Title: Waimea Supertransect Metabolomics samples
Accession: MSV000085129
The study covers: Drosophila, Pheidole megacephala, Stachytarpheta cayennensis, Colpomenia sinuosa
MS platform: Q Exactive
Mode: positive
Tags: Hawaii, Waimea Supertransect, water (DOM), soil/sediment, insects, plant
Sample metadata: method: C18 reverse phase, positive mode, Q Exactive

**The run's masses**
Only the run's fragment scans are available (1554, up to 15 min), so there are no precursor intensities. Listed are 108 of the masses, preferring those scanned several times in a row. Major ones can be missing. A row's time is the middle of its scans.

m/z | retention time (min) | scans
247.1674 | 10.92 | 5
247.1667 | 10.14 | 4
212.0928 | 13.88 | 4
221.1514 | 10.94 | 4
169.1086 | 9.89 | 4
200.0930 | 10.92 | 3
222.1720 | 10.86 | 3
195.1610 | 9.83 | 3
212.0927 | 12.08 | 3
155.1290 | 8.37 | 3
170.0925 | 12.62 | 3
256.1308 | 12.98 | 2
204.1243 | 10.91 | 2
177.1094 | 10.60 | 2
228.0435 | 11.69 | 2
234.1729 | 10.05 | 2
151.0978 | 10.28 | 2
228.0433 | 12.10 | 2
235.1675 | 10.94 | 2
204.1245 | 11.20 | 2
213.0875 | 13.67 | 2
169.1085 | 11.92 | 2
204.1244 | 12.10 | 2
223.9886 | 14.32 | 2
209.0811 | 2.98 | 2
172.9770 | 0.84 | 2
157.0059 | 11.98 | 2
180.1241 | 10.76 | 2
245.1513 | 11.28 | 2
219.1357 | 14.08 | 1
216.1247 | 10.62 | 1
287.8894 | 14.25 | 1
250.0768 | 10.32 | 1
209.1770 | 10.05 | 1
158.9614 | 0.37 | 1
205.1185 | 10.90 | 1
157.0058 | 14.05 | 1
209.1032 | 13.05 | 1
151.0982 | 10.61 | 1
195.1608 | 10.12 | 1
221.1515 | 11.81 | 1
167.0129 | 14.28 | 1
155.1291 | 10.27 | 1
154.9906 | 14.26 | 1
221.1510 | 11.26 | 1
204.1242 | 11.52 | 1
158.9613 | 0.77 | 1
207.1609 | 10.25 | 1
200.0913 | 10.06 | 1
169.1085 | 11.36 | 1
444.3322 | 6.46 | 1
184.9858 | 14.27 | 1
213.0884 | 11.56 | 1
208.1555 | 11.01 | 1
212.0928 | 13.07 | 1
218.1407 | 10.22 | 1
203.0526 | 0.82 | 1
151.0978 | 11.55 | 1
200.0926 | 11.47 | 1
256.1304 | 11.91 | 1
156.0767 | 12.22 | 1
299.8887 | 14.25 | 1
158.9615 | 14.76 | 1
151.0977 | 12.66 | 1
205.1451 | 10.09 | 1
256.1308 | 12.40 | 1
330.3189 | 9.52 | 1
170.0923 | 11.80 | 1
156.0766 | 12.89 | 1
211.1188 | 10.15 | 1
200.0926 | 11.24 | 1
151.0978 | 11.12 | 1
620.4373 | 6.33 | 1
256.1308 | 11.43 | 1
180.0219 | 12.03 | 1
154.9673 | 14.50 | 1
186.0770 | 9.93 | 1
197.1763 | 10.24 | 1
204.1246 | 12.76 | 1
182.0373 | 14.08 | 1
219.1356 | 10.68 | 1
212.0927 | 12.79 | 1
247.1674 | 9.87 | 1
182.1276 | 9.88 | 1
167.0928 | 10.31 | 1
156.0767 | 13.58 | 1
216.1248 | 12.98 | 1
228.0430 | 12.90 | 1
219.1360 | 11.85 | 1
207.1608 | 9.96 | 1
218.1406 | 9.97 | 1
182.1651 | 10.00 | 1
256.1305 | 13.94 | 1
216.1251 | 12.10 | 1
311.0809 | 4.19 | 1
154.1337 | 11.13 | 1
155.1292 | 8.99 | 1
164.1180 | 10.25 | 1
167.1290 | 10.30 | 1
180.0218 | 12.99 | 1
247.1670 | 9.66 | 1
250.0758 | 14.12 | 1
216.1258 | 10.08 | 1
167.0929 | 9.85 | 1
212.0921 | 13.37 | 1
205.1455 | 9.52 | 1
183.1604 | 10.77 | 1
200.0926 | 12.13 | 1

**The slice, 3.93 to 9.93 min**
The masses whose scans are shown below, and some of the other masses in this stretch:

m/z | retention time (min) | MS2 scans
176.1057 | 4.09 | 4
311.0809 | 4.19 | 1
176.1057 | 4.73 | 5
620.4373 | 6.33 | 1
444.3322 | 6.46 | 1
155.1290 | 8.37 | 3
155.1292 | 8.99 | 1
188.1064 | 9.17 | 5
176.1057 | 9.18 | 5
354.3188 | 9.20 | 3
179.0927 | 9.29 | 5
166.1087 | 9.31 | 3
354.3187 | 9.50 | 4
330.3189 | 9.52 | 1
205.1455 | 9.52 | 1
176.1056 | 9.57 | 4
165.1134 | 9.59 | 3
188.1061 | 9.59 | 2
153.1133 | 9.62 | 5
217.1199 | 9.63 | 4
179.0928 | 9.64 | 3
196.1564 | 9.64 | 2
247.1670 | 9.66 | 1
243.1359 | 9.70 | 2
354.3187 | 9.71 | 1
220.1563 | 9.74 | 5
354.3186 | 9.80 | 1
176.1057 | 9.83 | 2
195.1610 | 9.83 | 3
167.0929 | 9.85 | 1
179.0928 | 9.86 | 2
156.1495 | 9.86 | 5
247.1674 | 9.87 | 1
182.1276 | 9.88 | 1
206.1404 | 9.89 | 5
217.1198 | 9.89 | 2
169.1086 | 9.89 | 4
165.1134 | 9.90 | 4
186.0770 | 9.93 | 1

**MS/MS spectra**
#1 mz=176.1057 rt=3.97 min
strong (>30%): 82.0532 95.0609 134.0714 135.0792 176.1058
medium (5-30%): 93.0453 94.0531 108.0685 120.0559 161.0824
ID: Ion formula C9H15NNaO+; adduct and structure open. Another ion of the same compound would help confirm this. (p = 0.95).
Peak formulas, by exact mass: 135.0792 C7H12NaO+ (C2H3N lost) | 176.1058 C9H15NNaO+ (precursor)

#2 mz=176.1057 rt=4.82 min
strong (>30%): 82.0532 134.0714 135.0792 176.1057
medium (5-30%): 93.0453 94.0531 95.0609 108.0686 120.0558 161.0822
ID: Ion formula C9H15NNaO+; adduct and structure open. Another ion of the same compound would help confirm this. (p = 0.93).
Peak formulas, by exact mass: 135.0792 C7H12NaO+ (C2H3N lost) | 176.1057 C9H15NNaO+ (precursor)

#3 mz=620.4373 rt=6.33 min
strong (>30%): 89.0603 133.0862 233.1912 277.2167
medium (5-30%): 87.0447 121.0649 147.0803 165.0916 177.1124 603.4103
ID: Likely formula C32H58O10 ([M+NH4]+, ion C32H62NO10+). (p = 0.98).
Peak formulas, by exact mass: 87.0447 C4H7O2+ | 89.0603 C4H9O2+ | 121.0649 C8H9O+ | 133.0862 C6H13O3+ | 147.0803 C10H11O+ | 165.0916 C10H13O2+ | 177.1124 C8H17O4+ | 233.1912 C16H25O+
Candidates for C32H58O10 [M+NH4]+, with the chance of each: Igepal CA, CC(C)(C)CC(C)(C)c1ccc(OCCOCCOCCOCCOCCOCCOCCOCCOCCO)cc1: 48% | CCCCCCCCc1ccc(OCCOCCOCCOCCOCCOCCOCCOCCOCCO)cc1: 10% | not listed: 42%

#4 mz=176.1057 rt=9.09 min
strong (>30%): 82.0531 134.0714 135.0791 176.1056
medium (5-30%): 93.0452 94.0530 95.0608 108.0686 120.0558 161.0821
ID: Fragments with one fitting formula: 161.0821 C7H13O4+, 120.0558 C6H6N3+.

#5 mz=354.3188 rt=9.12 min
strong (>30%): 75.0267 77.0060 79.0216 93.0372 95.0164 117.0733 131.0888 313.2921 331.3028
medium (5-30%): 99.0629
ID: No annotation.

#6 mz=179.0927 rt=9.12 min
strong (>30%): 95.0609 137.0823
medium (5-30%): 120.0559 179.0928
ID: Neutral losses: C2H2O to 137.0823. Fragments with one fitting formula: 120.0559 C6H6N3+, 95.0609 C5H7N2+.

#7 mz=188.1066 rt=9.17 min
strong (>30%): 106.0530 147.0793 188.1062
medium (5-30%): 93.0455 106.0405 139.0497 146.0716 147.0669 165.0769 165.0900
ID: Fragments with one fitting formula: 146.0716 C8H8N3+.

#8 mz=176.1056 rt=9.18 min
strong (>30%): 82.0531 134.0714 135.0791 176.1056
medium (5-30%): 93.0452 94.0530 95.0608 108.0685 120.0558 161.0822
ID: Fragments with one fitting formula: 161.0822 C7H13O4+, 120.0558 C6H6N3+.

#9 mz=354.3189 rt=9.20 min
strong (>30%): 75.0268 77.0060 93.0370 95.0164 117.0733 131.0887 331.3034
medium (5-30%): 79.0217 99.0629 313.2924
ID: Unknown.

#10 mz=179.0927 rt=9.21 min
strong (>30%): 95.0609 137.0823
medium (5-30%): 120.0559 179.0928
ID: Neutral losses: C2H2O to 137.0823. Fragments with one fitting formula: 120.0559 C6H6N3+, 95.0609 C5H7N2+.

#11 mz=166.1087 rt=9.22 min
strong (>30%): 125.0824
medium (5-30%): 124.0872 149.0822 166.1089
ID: Neutral losses: NH3 to 149.0822. Fragments with one fitting formula: 125.0824 C5H9N4+.

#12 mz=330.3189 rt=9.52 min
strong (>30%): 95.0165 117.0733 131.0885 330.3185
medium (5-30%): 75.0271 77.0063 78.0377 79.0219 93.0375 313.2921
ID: Neutral losses: NH3 to 313.2921.

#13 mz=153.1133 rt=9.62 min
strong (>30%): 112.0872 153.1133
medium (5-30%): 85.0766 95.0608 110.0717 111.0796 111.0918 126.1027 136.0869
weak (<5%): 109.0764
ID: Neutral losses: HCN to 126.1027. Fragments with one fitting formula: 112.0872 C5H10N3+, 111.0918 C6H11N2+, 110.0717 C5H8N3+, 109.0764 C6H9N2+, 95.0608 C5H7N2+, 85.0766 C4H9N2+. Often a marker: 110.0717 (histidine immonium); isomers are possible.

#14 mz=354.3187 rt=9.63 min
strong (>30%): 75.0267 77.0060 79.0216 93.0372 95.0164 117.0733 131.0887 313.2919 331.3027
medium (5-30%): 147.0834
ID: Not annotated.

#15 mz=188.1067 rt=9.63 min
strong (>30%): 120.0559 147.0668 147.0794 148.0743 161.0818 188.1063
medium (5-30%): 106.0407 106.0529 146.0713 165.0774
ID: Fragments with one fitting formula: 161.0818 C7H13O4+, 120.0559 C6H6N3+.

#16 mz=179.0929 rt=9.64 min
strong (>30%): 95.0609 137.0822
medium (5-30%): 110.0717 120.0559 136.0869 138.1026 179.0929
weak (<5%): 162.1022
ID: Likely formula C8H10N4O ([M+H]+, ion C8H11N4O+). (p = 0.79).
Peak formulas, by exact mass: 95.0609 C5H7N2+ (C3H4N2O lost) | 110.0717 C5H8N3+ (C3H3NO lost) | 120.0559 C6H6N3+ (C2H5NO lost) | 137.0822 C6H9N4+ (C2H2O lost) | 179.0929 C8H11N4O+ (precursor)
Candidates for C8H10N4O [M+H]+, with the chance of each: CC(=O)Nc1c(C#N)c(C)nn1C (in silico): 11% | not listed: 89%

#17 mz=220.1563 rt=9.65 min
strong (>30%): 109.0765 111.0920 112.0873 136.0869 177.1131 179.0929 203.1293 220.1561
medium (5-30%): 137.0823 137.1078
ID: Best ion formula, uncertain: C11H18N5+. Another ion of the same compound would help confirm this. (p = 0.82).
Peak formulas, by exact mass: 109.0765 C6H9N2+ (C5H9N3 lost) | 111.0920 C6H11N2+ (C5H7N3 lost) | 112.0873 C5H10N3+ (C6H8N2 lost) | 137.0823 C6H9N4+ (C5H9N lost) | 137.1078 C8H13N2+ (C3H5N3 lost) | 220.1561 C11H18N5+ (precursor)

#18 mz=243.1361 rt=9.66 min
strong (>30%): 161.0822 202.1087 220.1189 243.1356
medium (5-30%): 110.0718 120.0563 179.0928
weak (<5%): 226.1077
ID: Best ion formula, uncertain: C12H15N6+. Another ion of the same compound would help confirm this.

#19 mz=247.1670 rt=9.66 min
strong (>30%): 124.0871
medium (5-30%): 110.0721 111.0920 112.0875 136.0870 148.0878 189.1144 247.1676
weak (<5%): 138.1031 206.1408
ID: Best ion formula, uncertain: C11H23N2O4+.

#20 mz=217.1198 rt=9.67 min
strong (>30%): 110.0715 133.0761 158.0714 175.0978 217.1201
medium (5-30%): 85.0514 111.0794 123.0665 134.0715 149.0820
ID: Likely formula C10H12N6 ([M+H]+, ion C10H13N6+). (p = 0.77).
Peak formulas, by exact mass: 110.0715 C5H8N3+ (C5H5N3 lost) | 123.0665 C5H7N4+ (C5H6N2 lost) | 133.0761 C8H9N2+ (C2H4N4 lost) | 158.0714 C9H8N3+ (CH5N3 lost) | 217.1201 C10H13N6+ (precursor)

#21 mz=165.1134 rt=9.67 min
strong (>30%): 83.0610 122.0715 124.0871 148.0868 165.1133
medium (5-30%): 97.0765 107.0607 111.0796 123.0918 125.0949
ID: The ion at 83.0610 would be the monomer if this is a proton-bound dimer. Neutral losses: NH3 to 148.0868. Fragments with one fitting formula: 107.0607 C6H7N2+, 97.0765 C5H9N2+, 83.0610 C4H7N2+.

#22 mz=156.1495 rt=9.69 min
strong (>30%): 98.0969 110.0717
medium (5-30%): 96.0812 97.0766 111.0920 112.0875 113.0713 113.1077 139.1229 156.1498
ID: Likely formula C8H17N3 ([M+H]+, ion C8H18N3+). (p = 0.82).
Peak formulas, by exact mass: 96.0812 C6H10N+ (C2H8N2 lost) | 97.0766 C5H9N2+ (C3H9N lost) | 98.0969 C6H12N+ (C2H6N2 lost) | 111.0920 C6H11N2+ (C2H7N lost) | 112.0875 C5H10N3+ (C3H8 lost) | 113.1077 C6H13N2+ (C2H5N lost) | 139.1229 C8H15N2+ (NH3 lost) | 156.1498 C8H18N3+ (precursor)

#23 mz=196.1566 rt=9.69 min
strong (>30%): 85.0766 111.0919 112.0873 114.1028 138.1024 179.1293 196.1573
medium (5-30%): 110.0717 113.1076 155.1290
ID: Best ion formula, uncertain: C9H18N5+. (p = 0.73).
Peak formulas, by exact mass: 85.0766 C4H9N2+ (C5H9N3 lost) | 110.0717 C5H8N3+ (C4H10N2 lost) | 111.0919 C6H11N2+ (C3H7N3 lost) | 112.0873 C5H10N3+ (C4H8N2 lost) | 113.1076 C6H13N2+ (C3H5N3 lost) | 114.1028 C5H12N3+ (C4H6N2 lost) | 138.1024 C7H12N3+ (C2H6N2 lost) | 155.1290 C7H15N4+ (C2H3N lost) | 179.1293 C9H15N4+ (NH3 lost) | 196.1573 C9H18N5+ (precursor)

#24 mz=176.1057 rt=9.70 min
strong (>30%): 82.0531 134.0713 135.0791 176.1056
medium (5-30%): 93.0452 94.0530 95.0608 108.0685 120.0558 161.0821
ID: Fragments with one fitting formula: 161.0821 C7H13O4+, 120.0558 C6H6N3+.

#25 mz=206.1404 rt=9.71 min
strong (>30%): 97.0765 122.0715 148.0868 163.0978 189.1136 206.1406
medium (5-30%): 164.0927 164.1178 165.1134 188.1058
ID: Neutral losses: NH3 to 189.1136, C3H6 to 164.0927. Fragments with one fitting formula: 165.1134 C7H17O4+, 164.0927 C6H14NO4+, 163.0978 C7H15O4+, 97.0765 C5H9N2+.

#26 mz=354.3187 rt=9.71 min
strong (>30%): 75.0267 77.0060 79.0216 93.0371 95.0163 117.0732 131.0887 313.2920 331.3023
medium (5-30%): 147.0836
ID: Not annotated.

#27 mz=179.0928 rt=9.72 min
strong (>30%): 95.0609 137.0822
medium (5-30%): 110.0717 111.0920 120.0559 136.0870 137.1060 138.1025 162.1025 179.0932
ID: Likely formula C8H10N4O ([M+H]+, ion C8H11N4O+). (p = 0.81).
Peak formulas, by exact mass: 95.0609 C5H7N2+ (C3H4N2O lost) | 110.0717 C5H8N3+ (C3H3NO lost) | 111.0920 C6H11N2+ (C2N2O lost) | 120.0559 C6H6N3+ (C2H5NO lost) | 137.0822 C6H9N4+ (C2H2O lost) | 179.0932 C8H11N4O+ (precursor)

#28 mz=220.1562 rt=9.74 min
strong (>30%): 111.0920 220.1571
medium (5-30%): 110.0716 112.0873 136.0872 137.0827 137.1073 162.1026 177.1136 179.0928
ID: Best ion formula, uncertain: C11H18N5+. Another ion of the same compound would help confirm this. (p = 0.82).
Peak formulas, by exact mass: 110.0716 C5H8N3+ (C6H10N2 lost) | 111.0920 C6H11N2+ (C5H7N3 lost) | 112.0873 C5H10N3+ (C6H8N2 lost) | 137.0827 C6H9N4+ (C5H9N lost) | 137.1073 C8H13N2+ (C3H5N3 lost) | 162.1026 C9H12N3+ (C2H6N2 lost) | 220.1571 C11H18N5+ (precursor)

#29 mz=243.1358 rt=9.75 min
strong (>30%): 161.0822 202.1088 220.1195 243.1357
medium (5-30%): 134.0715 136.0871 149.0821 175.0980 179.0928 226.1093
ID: Ion formula C12H15N6+; adduct and structure open. Another ion of the same compound would help confirm this.

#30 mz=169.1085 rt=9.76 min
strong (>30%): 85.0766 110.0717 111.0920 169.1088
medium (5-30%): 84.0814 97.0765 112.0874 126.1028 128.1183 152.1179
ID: Ion formula C7H13N4O+; adduct and structure open. (p = 0.98).
Peak formulas, by exact mass: 84.0814 C5H10N+ (C2H3N3O lost) | 85.0766 C4H9N2+ (C3H4N2O lost) | 97.0765 C5H9N2+ (C2H4N2O lost) | 110.0717 C5H8N3+ (C2H5NO lost) | 111.0920 C6H11N2+ (CH2N2O lost) | 112.0874 C5H10N3+ (C2H3NO lost) | 126.1028 C6H12N3+ (HNCO lost) | 169.1088 C7H13N4O+ (precursor)

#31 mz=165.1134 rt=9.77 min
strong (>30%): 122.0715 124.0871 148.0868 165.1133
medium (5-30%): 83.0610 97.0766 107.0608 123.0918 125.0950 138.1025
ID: The ion at 83.0610 would be the monomer if this is a proton-bound dimer. Neutral losses: NH3 to 148.0868, HCN to 138.1025. Fragments with one fitting formula: 123.0918 C7H11N2+, 107.0608 C6H7N2+, 97.0766 C5H9N2+, 83.0610 C4H7N2+.

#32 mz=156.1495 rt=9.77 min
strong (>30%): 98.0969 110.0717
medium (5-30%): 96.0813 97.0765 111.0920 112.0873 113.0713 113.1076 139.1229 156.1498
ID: Likely formula C8H17N3 ([M+H]+, ion C8H18N3+). (p = 0.82).
Peak formulas, by exact mass: 96.0813 C6H10N+ (C2H8N2 lost) | 97.0765 C5H9N2+ (C3H9N lost) | 98.0969 C6H12N+ (C2H6N2 lost) | 111.0920 C6H11N2+ (C2H7N lost) | 112.0873 C5H10N3+ (C3H8 lost) | 113.1076 C6H13N2+ (C2H5N lost) | 139.1229 C8H15N2+ (NH3 lost) | 156.1498 C8H18N3+ (precursor)

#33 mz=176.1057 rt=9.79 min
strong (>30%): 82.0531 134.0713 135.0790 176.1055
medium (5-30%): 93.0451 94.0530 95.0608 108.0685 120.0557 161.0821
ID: Fragments with one fitting formula: 161.0821 C7H13O4+, 120.0557 C6H6N3+.

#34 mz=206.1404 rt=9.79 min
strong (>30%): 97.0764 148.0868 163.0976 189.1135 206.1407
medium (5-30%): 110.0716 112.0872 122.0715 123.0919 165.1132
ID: Best ion formula, uncertain: C10H16N5+. This scan alone may not settle the call. (p = 0.59).
Peak formulas, by exact mass: 97.0764 C5H9N2+ (C5H7N3 lost) | 110.0716 C5H8N3+ (C5H8N2 lost) | 112.0872 C5H10N3+ (C5H6N2 lost) | 123.0919 C7H11N2+ (C3H5N3 lost) | 148.0868 C8H10N3+ (C2H6N2 lost) | 206.1407 C10H16N5+ (precursor)

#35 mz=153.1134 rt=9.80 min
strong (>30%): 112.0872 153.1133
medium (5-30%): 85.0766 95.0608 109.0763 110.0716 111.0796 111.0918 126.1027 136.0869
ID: Fragments with one fitting formula: 112.0872 C5H10N3+, 111.0918 C6H11N2+, 110.0716 C5H8N3+, 109.0763 C6H9N2+, 95.0608 C5H7N2+, 85.0766 C4H9N2+. Often a marker: 110.0716 (histidine immonium); isomers are possible.

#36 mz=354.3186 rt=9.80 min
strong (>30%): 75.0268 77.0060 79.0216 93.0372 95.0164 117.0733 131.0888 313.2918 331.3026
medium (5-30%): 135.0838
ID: No confident match or formula.

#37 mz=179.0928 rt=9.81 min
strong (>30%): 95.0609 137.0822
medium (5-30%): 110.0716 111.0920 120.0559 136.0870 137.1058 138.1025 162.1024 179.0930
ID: Likely formula C8H10N4O ([M+H]+, ion C8H11N4O+). (p = 0.81).
Peak formulas, by exact mass: 95.0609 C5H7N2+ (C3H4N2O lost) | 110.0716 C5H8N3+ (C3H3NO lost) | 111.0920 C6H11N2+ (C2N2O lost) | 120.0559 C6H6N3+ (C2H5NO lost) | 137.0822 C6H9N4+ (C2H2O lost) | 179.0930 C8H11N4O+ (precursor)

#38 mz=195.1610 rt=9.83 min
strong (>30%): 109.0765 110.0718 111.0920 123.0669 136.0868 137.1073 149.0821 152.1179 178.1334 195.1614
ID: Likely formula C10H18N4 ([M+H]+, ion C10H19N4+). (p = 0.79).
Peak formulas, by exact mass: 109.0765 C6H9N2+ (C4H10N2 lost) | 110.0718 C5H8N3+ (C5H11N lost) | 111.0920 C6H11N2+ (C4H8N2 lost) | 123.0669 C5H7N4+ (C5H12 lost) | 137.1073 C8H13N2+ (C2H6N2 lost) | 195.1614 C10H19N4+ (precursor)

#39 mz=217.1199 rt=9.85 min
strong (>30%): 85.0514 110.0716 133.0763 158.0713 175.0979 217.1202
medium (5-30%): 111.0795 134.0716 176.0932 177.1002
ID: Likely formula C10H12N6 ([M+H]+, ion C10H13N6+). (p = 0.77).
Peak formulas, by exact mass: 110.0716 C5H8N3+ (C5H5N3 lost) | 133.0763 C8H9N2+ (C2H4N4 lost) | 158.0713 C9H8N3+ (CH5N3 lost) | 175.0979 C9H11N4+ (CH2N2 lost) | 176.0932 C8H10N5+ (C2H3N lost) | 217.1202 C10H13N6+ (precursor)

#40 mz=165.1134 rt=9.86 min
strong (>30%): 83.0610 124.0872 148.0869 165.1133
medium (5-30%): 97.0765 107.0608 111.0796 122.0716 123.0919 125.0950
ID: The ion at 83.0610 would be the monomer if this is a proton-bound dimer. Neutral losses: NH3 to 148.0869. Fragments with one fitting formula: 123.0919 C7H11N2+, 107.0608 C6H7N2+, 97.0765 C5H9N2+, 83.0610 C4H7N2+.

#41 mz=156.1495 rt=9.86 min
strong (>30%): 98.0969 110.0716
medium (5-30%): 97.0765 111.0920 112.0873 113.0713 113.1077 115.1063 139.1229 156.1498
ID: Likely formula C8H17N3 ([M+H]+, ion C8H18N3+). (p = 0.82).
Peak formulas, by exact mass: 97.0765 C5H9N2+ (C3H9N lost) | 98.0969 C6H12N+ (C2H6N2 lost) | 111.0920 C6H11N2+ (C2H7N lost) | 112.0873 C5H10N3+ (C3H8 lost) | 113.1077 C6H13N2+ (C2H5N lost) | 139.1229 C8H15N2+ (NH3 lost) | 156.1498 C8H18N3+ (precursor)

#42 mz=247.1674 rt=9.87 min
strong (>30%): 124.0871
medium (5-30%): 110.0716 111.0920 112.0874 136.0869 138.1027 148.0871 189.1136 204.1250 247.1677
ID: Best ion formula, uncertain: C11H23N2O4+. This scan alone may not settle the call.

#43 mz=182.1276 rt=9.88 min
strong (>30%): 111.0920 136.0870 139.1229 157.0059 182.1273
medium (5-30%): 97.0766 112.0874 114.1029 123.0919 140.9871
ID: Fragments with one fitting formula: 123.0919 C7H11N2+, 114.1029 C5H12N3+, 112.0874 C5H10N3+, 111.0920 C6H11N2+, 97.0766 C5H9N2+.

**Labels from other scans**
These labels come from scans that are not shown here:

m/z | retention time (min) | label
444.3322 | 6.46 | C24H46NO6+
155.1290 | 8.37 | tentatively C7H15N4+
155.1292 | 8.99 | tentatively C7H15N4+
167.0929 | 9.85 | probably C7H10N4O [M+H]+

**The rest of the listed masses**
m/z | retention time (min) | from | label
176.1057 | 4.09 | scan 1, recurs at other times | probably C9H15NNaO+ (perhaps background, or a peak's tail)
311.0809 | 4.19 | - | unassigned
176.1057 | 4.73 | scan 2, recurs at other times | probably C9H15NNaO+ (perhaps background, or a peak's tail)
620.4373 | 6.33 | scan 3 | probably C32H58O10 [M+NH4]+
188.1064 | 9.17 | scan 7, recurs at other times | unassigned (perhaps background, or a peak's tail)
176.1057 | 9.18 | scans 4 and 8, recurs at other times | unassigned (perhaps background, or a peak's tail)
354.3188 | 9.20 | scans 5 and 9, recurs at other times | unassigned (perhaps background, or a peak's tail)
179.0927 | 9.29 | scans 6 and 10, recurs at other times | unassigned (perhaps background, or a peak's tail)
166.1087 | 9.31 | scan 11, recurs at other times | unassigned (perhaps background, or a peak's tail)
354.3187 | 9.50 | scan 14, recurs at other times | unassigned (perhaps background, or a peak's tail)
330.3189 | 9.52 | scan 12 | unassigned
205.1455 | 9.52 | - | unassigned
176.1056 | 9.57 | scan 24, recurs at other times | unassigned (perhaps background, or a peak's tail)
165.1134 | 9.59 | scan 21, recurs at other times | unassigned (perhaps background, or a peak's tail)
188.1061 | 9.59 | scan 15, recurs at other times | unassigned (perhaps background, or a peak's tail)
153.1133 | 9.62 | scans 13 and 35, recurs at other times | unassigned (perhaps background, or a peak's tail)
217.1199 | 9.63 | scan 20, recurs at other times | probably C10H12N6 [M+H]+ (perhaps background, or a peak's tail)
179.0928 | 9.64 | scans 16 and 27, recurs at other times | probably C8H10N4O [M+H]+ (perhaps background, or a peak's tail)
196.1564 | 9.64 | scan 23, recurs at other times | tentatively C9H18N5+ (perhaps background, or a peak's tail)
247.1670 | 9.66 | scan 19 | tentatively C11H23N2O4+
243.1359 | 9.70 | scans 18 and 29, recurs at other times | tentatively C12H15N6+ (perhaps background, or a peak's tail)
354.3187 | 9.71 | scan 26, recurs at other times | unassigned (perhaps background, or a peak's tail)
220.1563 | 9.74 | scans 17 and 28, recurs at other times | tentatively C11H18N5+ (perhaps background, or a peak's tail)
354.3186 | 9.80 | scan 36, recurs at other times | unassigned (perhaps background, or a peak's tail)
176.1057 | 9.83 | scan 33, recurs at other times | unassigned (perhaps background, or a peak's tail)
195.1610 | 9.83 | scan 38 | probably C10H18N4 [M+H]+
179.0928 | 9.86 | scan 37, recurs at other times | probably C8H10N4O [M+H]+ (perhaps background, or a peak's tail)
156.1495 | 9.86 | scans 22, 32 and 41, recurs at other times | probably C8H17N3 [M+H]+ (perhaps background, or a peak's tail)
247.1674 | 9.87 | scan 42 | tentatively C11H23N2O4+
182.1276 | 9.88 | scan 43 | unassigned
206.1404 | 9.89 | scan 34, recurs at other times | tentatively C10H16N5+ (perhaps background, or a peak's tail)
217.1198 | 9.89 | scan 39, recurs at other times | probably C10H12N6 [M+H]+ (perhaps background, or a peak's tail)
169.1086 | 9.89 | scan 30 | C7H13N4O+
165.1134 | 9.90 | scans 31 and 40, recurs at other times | unassigned (perhaps background, or a peak's tail)
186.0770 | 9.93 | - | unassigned